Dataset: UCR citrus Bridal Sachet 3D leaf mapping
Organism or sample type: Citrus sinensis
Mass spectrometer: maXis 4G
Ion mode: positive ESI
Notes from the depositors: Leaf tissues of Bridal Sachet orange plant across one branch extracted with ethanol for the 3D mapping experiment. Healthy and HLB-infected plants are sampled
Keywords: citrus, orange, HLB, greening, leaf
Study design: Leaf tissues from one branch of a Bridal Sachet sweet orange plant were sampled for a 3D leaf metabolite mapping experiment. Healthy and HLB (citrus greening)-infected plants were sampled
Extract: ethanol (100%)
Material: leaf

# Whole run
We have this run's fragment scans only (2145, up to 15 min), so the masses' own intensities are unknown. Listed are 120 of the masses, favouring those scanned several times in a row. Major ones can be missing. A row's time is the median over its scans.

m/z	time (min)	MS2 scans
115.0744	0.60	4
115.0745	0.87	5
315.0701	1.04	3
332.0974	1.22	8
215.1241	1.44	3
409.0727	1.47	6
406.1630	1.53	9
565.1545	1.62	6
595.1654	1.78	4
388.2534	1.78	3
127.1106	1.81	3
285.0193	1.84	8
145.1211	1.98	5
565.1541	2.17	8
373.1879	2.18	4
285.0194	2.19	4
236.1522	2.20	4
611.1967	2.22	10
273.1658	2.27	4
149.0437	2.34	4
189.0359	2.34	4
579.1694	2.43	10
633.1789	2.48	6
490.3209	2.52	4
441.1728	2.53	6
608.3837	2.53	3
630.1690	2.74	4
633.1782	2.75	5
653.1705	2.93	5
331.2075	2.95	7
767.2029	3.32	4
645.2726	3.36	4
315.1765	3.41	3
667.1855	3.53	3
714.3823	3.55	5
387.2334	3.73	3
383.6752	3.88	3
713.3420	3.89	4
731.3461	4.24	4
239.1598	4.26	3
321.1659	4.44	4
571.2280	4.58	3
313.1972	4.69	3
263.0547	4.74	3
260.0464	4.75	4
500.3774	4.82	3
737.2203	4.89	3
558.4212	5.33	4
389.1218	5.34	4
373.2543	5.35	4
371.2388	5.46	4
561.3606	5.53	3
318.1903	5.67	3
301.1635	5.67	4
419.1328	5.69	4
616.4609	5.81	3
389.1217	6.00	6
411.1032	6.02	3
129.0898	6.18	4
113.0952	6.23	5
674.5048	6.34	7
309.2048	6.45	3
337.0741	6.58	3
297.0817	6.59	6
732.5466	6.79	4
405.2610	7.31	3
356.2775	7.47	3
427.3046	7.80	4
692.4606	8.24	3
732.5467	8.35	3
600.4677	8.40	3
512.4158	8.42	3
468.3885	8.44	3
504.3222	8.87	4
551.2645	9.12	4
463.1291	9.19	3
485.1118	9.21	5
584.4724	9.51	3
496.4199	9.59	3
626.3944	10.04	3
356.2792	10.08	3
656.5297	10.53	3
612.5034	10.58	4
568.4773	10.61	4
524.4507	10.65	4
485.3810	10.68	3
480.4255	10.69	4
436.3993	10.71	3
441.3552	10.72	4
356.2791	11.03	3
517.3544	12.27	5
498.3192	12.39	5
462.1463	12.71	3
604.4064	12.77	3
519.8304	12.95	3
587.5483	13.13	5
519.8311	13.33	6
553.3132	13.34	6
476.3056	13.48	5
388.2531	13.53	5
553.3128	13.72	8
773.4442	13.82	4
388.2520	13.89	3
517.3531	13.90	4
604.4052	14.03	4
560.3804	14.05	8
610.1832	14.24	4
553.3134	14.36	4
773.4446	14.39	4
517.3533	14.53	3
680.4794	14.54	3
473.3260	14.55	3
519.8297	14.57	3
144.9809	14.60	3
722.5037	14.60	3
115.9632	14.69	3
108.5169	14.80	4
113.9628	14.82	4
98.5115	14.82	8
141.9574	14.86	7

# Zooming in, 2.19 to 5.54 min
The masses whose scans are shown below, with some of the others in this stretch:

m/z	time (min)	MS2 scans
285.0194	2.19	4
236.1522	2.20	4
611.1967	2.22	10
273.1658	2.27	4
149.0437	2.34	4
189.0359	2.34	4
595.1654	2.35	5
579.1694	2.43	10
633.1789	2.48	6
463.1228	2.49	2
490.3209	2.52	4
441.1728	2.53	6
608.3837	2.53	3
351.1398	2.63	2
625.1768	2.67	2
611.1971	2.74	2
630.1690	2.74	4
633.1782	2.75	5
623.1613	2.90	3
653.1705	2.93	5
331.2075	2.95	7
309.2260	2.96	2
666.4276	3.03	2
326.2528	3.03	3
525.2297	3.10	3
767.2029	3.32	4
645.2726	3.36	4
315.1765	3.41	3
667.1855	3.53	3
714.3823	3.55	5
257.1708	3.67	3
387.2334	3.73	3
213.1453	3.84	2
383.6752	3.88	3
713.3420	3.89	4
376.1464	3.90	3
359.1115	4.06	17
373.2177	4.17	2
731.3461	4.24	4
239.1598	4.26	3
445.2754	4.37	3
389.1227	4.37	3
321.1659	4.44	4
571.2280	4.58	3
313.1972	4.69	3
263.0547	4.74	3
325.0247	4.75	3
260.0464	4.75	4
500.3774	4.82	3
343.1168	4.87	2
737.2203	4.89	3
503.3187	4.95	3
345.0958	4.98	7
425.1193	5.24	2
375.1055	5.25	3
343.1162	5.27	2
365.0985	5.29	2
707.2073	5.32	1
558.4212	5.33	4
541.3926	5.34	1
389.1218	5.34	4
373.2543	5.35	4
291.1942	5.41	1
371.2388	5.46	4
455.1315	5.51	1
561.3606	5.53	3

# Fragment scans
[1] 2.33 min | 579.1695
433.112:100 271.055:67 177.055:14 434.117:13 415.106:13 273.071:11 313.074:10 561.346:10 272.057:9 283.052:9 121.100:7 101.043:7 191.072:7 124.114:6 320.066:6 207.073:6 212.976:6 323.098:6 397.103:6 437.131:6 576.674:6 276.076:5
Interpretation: C27H31O14+; most likely C27H30O14 as [M+H]+. No structure assigned.
Fragment ions: m/z 121.100 C9H13+; m/z 177.055 C10H9O3+; m/z 313.074 C10H17O11+; m/z 323.098 C12H19O10+; m/z 397.103 C25H17O5+; m/z 415.106 C14H23O14+; m/z 433.112 C21H21O10+; m/z 437.131 C17H25O13+
Candidates for C27H30O14 [M+H]+, with the chance of each: Vitexin-2''-O-rhamnoside, CC1OC(OC2C(c3c(O)cc(O)c4c(=O)cc(-c5ccc(O)cc5)oc34)OC(CO)C(O)C2O)C(O)C(O)C1O 0.16; CC1OC(OC2C(Oc3ccc(-c4coc5cc(O)cc(O)c5c4=O)cc3)OC(CO)C(O)C2O)C(O)C(O)C1O 0.06; CC1OC(OC2C(c3cc(-c4cc(=O)c5c(O)cc(O)cc5o4)ccc3O)OC(CO)C(O)C2O)C(O)C(O)C1O 0.04; CC1OC(OC2OC(COc3cc(O)c4c(=O)cc(-c5ccc(O)cc5)oc4c3)C(O)C(O)C2O)C(O)C(O)C1O 0.03; something else 0.71

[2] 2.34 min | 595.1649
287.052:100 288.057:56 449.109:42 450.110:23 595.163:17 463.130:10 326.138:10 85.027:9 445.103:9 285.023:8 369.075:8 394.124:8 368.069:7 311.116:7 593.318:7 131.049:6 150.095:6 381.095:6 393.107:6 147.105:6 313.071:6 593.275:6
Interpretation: Composition C27H31O15+; not identified further.
Fragment ions: m/z 85.027 C4H5O2+; m/z 131.049 C9H7O+; m/z 285.023 C11H9O9+; m/z 287.052 C15H11O6+; m/z 313.071 C17H13O6+; m/z 381.095 C21H17O7+; m/z 449.109 C21H21O11+; m/z 595.163 C27H31O15+ (precursor)

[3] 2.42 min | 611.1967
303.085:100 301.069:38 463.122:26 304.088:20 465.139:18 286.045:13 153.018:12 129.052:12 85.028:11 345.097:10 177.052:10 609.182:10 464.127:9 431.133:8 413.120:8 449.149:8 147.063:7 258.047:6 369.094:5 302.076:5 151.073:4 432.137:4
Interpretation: [M+H]+ of C28H34O15. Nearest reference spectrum Hesperidin, COc1ccc(C2CC(=O)c3c(O)cc(OC4OC(COC5OC(C)C(O)C(O)C5O)C(O)C(O)C4O)cc3O2)cc1O; the fit is partial, so an isomer is as likely. The isomer Neohesperidin (COc1ccc(C2CC(=O)c3c(O)cc(OC4OC(CO)C(O)C(O)C4OC4OC(C)C(O)C(O)C4O)cc3O2)cc1O) fits about as well.
Fragment ions: m/z 85.028 C4H5O2+; m/z 147.063 C6H11O4+; m/z 153.018 C7H5O4+; m/z 303.085 C16H15O6+; m/z 345.097 C18H17O7+; m/z 369.094 C20H17O7+; m/z 413.120 C22H21O8+; m/z 431.133 C22H23O9+; m/z 465.139 C22H25O11+

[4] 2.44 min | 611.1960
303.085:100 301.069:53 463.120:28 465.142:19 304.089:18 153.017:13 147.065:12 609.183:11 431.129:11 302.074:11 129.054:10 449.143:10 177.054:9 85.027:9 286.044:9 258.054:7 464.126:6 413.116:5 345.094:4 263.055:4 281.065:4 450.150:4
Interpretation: Formula C28H34O15, ion [M+H]+. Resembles Hesperidin (COc1ccc(C2CC(=O)c3c(O)cc(OC4OC(COC5OC(C)C(O)C(O)C5O)C(O)C(O)C4O)cc3O2)cc1O) but not peak for peak; possibly an isomer. The spectrum does not separate it from Neohesperidin (COc1ccc(C2CC(=O)c3c(O)cc(OC4OC(CO)C(O)C(O)C4OC4OC(C)C(O)C(O)C4O)cc3O2)cc1O).
Fragment ions: m/z 85.027 C4H5O2+; m/z 129.054 C6H9O3+; m/z 147.065 C6H11O4+; m/z 153.017 C7H5O4+; m/z 177.054 C10H9O3+; m/z 263.055 C13H11O6+; m/z 303.085 C16H15O6+; m/z 345.094 C18H17O7+; m/z 431.129 C22H23O9+; m/z 449.143 C22H25O10+; m/z 465.142 C22H25O11+

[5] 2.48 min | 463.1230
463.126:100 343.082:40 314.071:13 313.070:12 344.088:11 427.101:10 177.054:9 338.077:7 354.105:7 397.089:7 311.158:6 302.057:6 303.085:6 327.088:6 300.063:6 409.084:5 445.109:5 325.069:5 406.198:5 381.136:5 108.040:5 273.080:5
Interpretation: Composition C22H23O11+; not identified further. Possibly formed in the source.
Fragment ions: m/z 177.054 C10H9O3+; m/z 303.085 C16H15O6+; m/z 313.070 C17H13O6+; m/z 325.069 C18H13O6+; m/z 343.082 C18H15O7+; m/z 397.089 C21H17O8+; m/z 427.101 C22H19O9+; m/z 445.109 C22H21O10+; m/z 463.126 C22H23O11+ (precursor)

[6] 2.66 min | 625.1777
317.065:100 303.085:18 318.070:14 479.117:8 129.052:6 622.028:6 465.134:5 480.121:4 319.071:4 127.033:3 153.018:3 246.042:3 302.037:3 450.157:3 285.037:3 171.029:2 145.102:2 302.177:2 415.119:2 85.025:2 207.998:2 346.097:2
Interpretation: Composition C28H33O16+; not identified further. Class: Flavonoids.
Fragment ions: m/z 303.085 C16H15O6+; m/z 317.065 C16H13O7+; m/z 465.134 C22H25O11+; m/z 479.117 C22H23O12+

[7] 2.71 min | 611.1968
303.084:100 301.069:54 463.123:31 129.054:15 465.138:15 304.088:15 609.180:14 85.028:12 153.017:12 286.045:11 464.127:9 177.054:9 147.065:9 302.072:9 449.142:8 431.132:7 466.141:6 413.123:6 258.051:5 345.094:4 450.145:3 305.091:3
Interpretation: Tentative: Hesperidin (C28H34O15, [M+H]+), COc1ccc(C2CC(=O)c3c(O)cc(OC4OC(COC5OC(C)C(O)C(O)C5O)C(O)C(O)C4O)cc3O2)cc1O, or a close isomer. Ambiguous: Neohesperidin (COc1ccc(C2CC(=O)c3c(O)cc(OC4OC(CO)C(O)C(O)C4OC4OC(C)C(O)C(O)C4O)cc3O2)cc1O) fits too.
Fragment ions: m/z 85.028 C4H5O2+; m/z 129.054 C6H9O3+; m/z 153.017 C7H5O4+; m/z 177.054 C10H9O3+; m/z 301.069 C16H13O6+; m/z 303.084 C16H15O6+; m/z 345.094 C18H17O7+; m/z 413.123 C22H21O8+; m/z 431.132 C22H23O9+; m/z 449.142 C22H25O10+; m/z 465.138 C22H25O11+

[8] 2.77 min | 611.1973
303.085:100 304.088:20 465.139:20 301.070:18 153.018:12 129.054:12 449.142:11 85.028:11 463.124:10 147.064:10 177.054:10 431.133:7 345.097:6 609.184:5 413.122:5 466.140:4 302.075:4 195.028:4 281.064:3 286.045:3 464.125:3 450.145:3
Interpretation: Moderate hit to Hesperidin, C1(C)OC(OCC2OC(Oc3cc(O)c4c(c3)OC(c3ccc(OC)c(O)c3)CC4=O)C(O)C(O)C2O)C(O)C(O)C1O; C28H34O15 as [M+H]+. The formula is firmer than the structure. Ambiguous: 7-[(2-O-alpha-L-Rhamnopyranosyl-beta-D-glucopyranosyl)oxy]-4',5-dihydroxy-3'-methoxyflavanone (COc1cc(C2CC(=O)c3c(O)cc(OC4OC(CO)C(O)C(O)C4OC4OC(C)C(O)C(O)C4O)cc3O2)ccc1O) fits too.
Fragment ions: m/z 85.028 C4H5O2+; m/z 129.054 C6H9O3+; m/z 147.064 C6H11O4+; m/z 153.018 C7H5O4+; m/z 177.054 C10H9O3+; m/z 195.028 C9H7O5+; m/z 303.085 C16H15O6+; m/z 345.097 C18H17O7+; m/z 413.122 C22H21O8+; m/z 431.133 C22H23O9+; m/z 449.142 C22H25O10+; m/z 465.139 C22H25O11+

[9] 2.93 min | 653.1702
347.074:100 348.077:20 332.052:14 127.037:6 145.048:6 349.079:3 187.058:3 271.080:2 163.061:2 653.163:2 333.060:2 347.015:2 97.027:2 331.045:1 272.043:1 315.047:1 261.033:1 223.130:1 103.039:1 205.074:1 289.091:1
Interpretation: Composition C29H33O17+; not identified further.
Fragment ions: m/z 145.048 C6H9O4+; m/z 347.074 C17H15O8+; m/z 653.163 C29H33O17+ (precursor)

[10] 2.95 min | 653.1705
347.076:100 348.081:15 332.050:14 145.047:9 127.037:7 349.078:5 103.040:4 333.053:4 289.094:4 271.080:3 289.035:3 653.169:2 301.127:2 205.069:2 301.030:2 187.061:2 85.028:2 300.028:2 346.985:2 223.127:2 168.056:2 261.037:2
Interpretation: Composition C29H33O17+; not identified further.
Fragment ions: m/z 103.040 C4H7O3+; m/z 127.037 C6H7O3+; m/z 347.076 C17H15O8+; m/z 653.169 C29H33O17+ (precursor)

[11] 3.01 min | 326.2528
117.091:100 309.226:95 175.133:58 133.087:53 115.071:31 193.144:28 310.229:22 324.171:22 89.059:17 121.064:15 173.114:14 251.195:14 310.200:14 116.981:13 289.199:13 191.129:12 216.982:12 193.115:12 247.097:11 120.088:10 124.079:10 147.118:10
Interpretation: Composition C15H36NO6+; not identified further.
Fragment ions: m/z 89.059 C4H9O2+; m/z 117.091 C6H13O2+; m/z 121.064 C8H9O+; m/z 147.118 C11H15+; m/z 175.133 C9H19O3+; m/z 193.144 C9H21O4+; m/z 309.226 C15H33O6+

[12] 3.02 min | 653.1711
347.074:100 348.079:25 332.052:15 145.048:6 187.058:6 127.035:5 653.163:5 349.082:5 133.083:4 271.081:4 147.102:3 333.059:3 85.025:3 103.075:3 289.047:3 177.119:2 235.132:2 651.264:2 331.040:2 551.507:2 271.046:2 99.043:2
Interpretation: Composition C29H33O17+; not identified further.
Fragment ions: m/z 145.048 C6H9O4+; m/z 187.058 C8H11O5+; m/z 347.074 C17H15O8+; m/z 653.163 C29H33O17+ (precursor)

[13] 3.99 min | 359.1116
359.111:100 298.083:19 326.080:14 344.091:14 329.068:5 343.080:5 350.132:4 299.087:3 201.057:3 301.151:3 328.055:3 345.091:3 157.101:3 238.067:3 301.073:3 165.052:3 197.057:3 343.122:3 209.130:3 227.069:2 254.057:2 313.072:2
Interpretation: C19H19O7+; most likely C19H18O7 as [M+H]+. No structure assigned.
Fragment ions: m/z 157.101 C12H13+; m/z 197.057 C13H9O2+; m/z 209.130 C16H17+; m/z 227.069 C14H11O3+; m/z 313.072 C17H13O6+; m/z 343.080 C18H15O7+; m/z 359.111 C19H19O7+ (precursor)
Candidates for C19H18O7 [M+H]+, with the chance of each: COc1cc(OC)c2c(=O)c(O)c(-c3ccc(OC)c(OC)c3)oc2c1 0.11; something else 0.89

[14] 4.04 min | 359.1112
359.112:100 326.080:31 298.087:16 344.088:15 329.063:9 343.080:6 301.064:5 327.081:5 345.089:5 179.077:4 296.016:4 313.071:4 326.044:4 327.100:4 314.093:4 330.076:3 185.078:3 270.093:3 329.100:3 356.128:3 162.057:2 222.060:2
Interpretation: C19H19O7+; most likely C19H18O7 as [M+H]+. No structure assigned.
Fragment ions: m/z 185.078 C9H13O4+; m/z 313.071 C17H13O6+; m/z 329.063 C17H13O7+; m/z 329.100 C18H17O6+; m/z 343.080 C18H15O7+; m/z 359.112 C19H19O7+ (precursor)

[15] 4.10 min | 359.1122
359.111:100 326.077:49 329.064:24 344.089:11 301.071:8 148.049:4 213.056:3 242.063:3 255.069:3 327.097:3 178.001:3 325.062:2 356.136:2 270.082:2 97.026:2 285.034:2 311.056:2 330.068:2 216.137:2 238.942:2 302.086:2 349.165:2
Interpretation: C19H19O7+; most likely C19H18O7 as [M+H]+. No structure assigned.
Fragment ions: m/z 213.056 C13H9O3+; m/z 301.071 C16H13O6+; m/z 311.056 C17H11O6+; m/z 329.064 C17H13O7+; m/z 359.111 C19H19O7+ (precursor)
Candidates for C19H18O7 [M+H]+, with the chance of each: Diplotrin B, COc1ccc(-c2oc3c(OC)c(OC)ccc3c(=O)c2OC)cc1O 0.07; 5-Hydroxy-3,7,8,2'-tetramethoxyflavone, COc1ccccc1-c1oc2c(OC)c(OC)cc(O)c2c(=O)c1OC 0.04; something else 0.89

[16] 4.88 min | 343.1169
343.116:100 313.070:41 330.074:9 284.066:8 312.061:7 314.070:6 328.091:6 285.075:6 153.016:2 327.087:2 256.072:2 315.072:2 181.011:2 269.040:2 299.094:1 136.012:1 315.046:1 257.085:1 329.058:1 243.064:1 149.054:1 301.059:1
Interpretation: Tentative: 6-Demethoxytangeretin (C19H18O6, [M+H]+), c1cc(OC)ccc1-c1cc(=O)c2c(OC)cc(OC)c(OC)c2o1, or a close isomer.
Fragment ions: m/z 153.016 C7H5O4+; m/z 181.011 C8H5O5+; m/z 243.064 C14H11O4+; m/z 285.075 C16H13O5+; m/z 313.070 C17H13O6+; m/z 327.087 C18H15O6+; m/z 343.116 C19H19O6+ (precursor)

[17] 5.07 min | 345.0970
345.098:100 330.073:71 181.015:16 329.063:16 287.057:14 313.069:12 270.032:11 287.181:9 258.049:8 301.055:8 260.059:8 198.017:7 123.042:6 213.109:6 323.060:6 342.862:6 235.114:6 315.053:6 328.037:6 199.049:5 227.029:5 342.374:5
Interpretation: C18H17O7+; most likely C18H16O7 as [M+H]+. No structure assigned.
Fragment ions: m/z 313.069 C17H13O6+; m/z 329.063 C17H13O7+; m/z 345.098 C18H17O7+ (precursor)
Candidates for C18H16O7 [M+H]+, with the chance of each: Cirsilineol, COc1cc(-c2cc(=O)c3c(O)c(OC)c(OC)cc3o2)ccc1O 0.07; Eupatorin, COc1ccc(-c2cc(=O)c3c(O)c(OC)c(OC)cc3o2)cc1O 0.04; Pachypodol, COc1cc(O)c2c(=O)c(OC)c(-c3ccc(O)c(OC)c3)oc2c1 0.03; something else 0.86

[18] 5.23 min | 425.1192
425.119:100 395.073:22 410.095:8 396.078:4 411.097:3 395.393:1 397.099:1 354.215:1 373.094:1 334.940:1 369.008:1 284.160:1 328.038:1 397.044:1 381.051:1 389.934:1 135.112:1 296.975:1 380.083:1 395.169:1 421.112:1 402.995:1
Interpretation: C21H22NaO8+; most likely C21H22O8 as [M+Na]+. No structure assigned. Class: Flavonoids. A better scan would help confirm this.
Fragment ions: m/z 395.073 C19H16NaO8+; m/z 425.119 C21H22NaO8+ (precursor)

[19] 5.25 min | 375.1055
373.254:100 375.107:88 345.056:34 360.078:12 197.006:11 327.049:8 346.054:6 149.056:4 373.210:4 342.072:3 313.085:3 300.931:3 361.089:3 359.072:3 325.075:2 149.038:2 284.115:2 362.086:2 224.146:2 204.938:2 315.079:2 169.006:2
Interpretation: Composition C19H19O8+; not identified further. A better scan would help confirm this.

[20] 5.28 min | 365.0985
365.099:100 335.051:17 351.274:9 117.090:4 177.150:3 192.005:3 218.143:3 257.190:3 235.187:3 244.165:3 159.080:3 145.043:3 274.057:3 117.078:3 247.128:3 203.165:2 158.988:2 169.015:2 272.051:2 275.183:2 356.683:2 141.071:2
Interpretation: Tentative composition C19H18NaO6+.

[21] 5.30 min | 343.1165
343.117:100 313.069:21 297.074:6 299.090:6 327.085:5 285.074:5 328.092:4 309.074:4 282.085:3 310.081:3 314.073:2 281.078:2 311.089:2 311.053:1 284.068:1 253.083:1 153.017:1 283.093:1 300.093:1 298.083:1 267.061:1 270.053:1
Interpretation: Level 2: Scutellarein tetramethyl ether | C19H18O6 | [M+H]+ | COc1ccc(-c2cc(=O)c3c(OC)c(OC)c(OC)cc3o2)cc1.
Fragment ions: m/z 153.017 C7H5O4+; m/z 253.083 C16H13O3+; m/z 281.078 C17H13O4+; m/z 285.074 C16H13O5+; m/z 297.074 C17H13O5+; m/z 299.090 C17H15O5+; m/z 309.074 C18H13O5+; m/z 311.089 C18H15O5+; m/z 313.069 C17H13O6+; m/z 327.085 C18H15O6+; m/z 343.117 C19H19O6+ (precursor)

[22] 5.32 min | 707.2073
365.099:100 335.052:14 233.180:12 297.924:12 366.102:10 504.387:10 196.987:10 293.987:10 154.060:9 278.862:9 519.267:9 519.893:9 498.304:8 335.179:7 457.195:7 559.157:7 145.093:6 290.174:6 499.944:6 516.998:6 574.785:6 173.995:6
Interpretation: Appears at about the same time as scan 21, and together they fit one molecule, C19H18O6, as [M+H]+ there and [2M+Na]+ here. Without that clue: Tentatively 6-Demethoxytangeretin, COc1ccc(-c2cc(=O)c3c(OC)cc(OC)c(OC)c3o2)cc1 or a related isomer (C19H18O6, [2M+Na]+). Class: Flavonoids. Another ion of the same compound would help confirm this.

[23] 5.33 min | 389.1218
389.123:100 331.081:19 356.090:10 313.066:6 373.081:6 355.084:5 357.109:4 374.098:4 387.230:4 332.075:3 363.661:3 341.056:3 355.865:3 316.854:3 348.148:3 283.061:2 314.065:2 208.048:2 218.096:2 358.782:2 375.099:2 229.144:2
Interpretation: Tentatively Artemetin, COc1ccc(-c2oc3cc(OC)c(OC)c(O)c3c(=O)c2OC)cc1OC or a related isomer (C20H20O8, [M+H]+).

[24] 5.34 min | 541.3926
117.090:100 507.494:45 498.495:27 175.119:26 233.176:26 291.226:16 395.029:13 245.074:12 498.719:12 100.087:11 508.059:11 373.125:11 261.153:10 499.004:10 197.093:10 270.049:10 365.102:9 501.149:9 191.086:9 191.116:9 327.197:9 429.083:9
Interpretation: Composition C27H57O10+; not identified further. A better scan would help confirm this. Some main peaks are unassigned, so the spectrum may be mixed.

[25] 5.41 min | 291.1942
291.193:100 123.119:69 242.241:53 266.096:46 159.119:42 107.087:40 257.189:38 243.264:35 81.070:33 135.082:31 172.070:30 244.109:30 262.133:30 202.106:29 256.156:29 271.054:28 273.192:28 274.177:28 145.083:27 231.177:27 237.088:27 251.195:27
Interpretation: Tentative composition C18H27O3+. A better scan would help confirm this.

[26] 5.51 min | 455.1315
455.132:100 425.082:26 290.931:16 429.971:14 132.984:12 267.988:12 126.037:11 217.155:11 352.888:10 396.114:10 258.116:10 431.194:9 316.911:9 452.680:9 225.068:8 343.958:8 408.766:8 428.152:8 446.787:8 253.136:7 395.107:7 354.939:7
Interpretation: Tentative composition C22H24NaO9+. A better scan would help confirm this.

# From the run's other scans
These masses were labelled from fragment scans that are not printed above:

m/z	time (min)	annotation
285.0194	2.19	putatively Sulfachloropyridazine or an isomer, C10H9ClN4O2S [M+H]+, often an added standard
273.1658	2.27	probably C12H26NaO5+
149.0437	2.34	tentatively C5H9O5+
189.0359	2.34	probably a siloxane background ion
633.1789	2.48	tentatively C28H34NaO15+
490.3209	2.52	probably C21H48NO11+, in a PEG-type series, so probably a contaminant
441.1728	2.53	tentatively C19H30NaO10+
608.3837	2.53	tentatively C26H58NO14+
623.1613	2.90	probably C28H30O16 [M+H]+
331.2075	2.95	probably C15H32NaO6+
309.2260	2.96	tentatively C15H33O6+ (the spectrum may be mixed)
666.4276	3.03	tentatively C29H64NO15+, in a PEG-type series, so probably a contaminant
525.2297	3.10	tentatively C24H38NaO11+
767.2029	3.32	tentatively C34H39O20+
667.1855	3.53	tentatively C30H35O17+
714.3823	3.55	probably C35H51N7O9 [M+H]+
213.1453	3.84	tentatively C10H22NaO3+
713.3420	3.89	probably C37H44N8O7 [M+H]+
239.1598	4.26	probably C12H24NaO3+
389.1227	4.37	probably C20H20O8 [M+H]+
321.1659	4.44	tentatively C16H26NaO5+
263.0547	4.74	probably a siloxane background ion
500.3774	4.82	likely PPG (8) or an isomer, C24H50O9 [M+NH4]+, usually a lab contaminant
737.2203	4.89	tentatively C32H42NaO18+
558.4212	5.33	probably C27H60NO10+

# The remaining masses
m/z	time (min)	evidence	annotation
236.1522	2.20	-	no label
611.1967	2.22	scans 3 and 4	tentatively Hesperidin or an isomer, C28H34O15 [M+H]+
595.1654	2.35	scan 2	C27H31O15+
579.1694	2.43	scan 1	probably C27H30O14 [M+H]+
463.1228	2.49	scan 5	C22H23O11+
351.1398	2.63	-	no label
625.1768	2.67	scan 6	C28H33O16+
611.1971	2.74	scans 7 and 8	tentatively Hesperidin or an isomer, C28H34O15 [M+H]+
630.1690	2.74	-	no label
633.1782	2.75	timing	probably [M+Na]+ of the molecule that gives 611.1971 (tentatively Hesperidin or an isomer)
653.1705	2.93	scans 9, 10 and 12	C29H33O17+
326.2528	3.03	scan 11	C15H36NO6+
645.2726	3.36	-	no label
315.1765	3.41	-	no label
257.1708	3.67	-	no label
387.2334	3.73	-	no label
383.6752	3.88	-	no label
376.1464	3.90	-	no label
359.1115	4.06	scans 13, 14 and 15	probably C19H18O7 [M+H]+
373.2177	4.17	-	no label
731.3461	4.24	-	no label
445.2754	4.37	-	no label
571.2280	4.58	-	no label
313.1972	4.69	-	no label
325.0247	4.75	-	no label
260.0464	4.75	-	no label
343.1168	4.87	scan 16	tentatively 6-Demethoxytangeretin or an isomer, C19H18O6 [M+H]+
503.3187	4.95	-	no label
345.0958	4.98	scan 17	probably C18H16O7 [M+H]+
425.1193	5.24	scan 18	probably C21H22O8 [M+Na]+
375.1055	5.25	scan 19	probably C19H19O8+
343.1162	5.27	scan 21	putatively Scutellarein tetramethyl ether, C19H18O6 [M+H]+
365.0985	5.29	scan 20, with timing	probably [M+Na]+ of the molecule that gives 343.1162 (putatively Scutellarein tetramethyl ether)
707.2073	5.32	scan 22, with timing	tentatively 6-Demethoxytangeretin or an isomer, C19H18O6 [2M+Na]+, though it may just be [2M+Na]+ of the molecule that gives 343.1162 (putatively Scutellarein tetramethyl ether)
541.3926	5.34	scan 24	probably C27H57O10+ (the spectrum may be mixed)
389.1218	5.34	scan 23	tentatively Artemetin or an isomer, C20H20O8 [M+H]+
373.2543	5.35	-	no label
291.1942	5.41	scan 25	tentatively C18H27O3+
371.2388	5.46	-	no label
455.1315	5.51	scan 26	tentatively C22H24NaO9+
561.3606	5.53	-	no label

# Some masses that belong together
- At 2.74 min, 2 masses probably come from one molecule, tentatively Hesperidin or an isomer (C28H34O15): 611.1971 [M+H]+ and 633.1782 [M+Na]+.
- At 5.27 min, 2 masses probably come from one molecule, putatively Scutellarein tetramethyl ether (C19H18O6): 343.1162 [M+H]+ and 365.0985 [M+Na]+.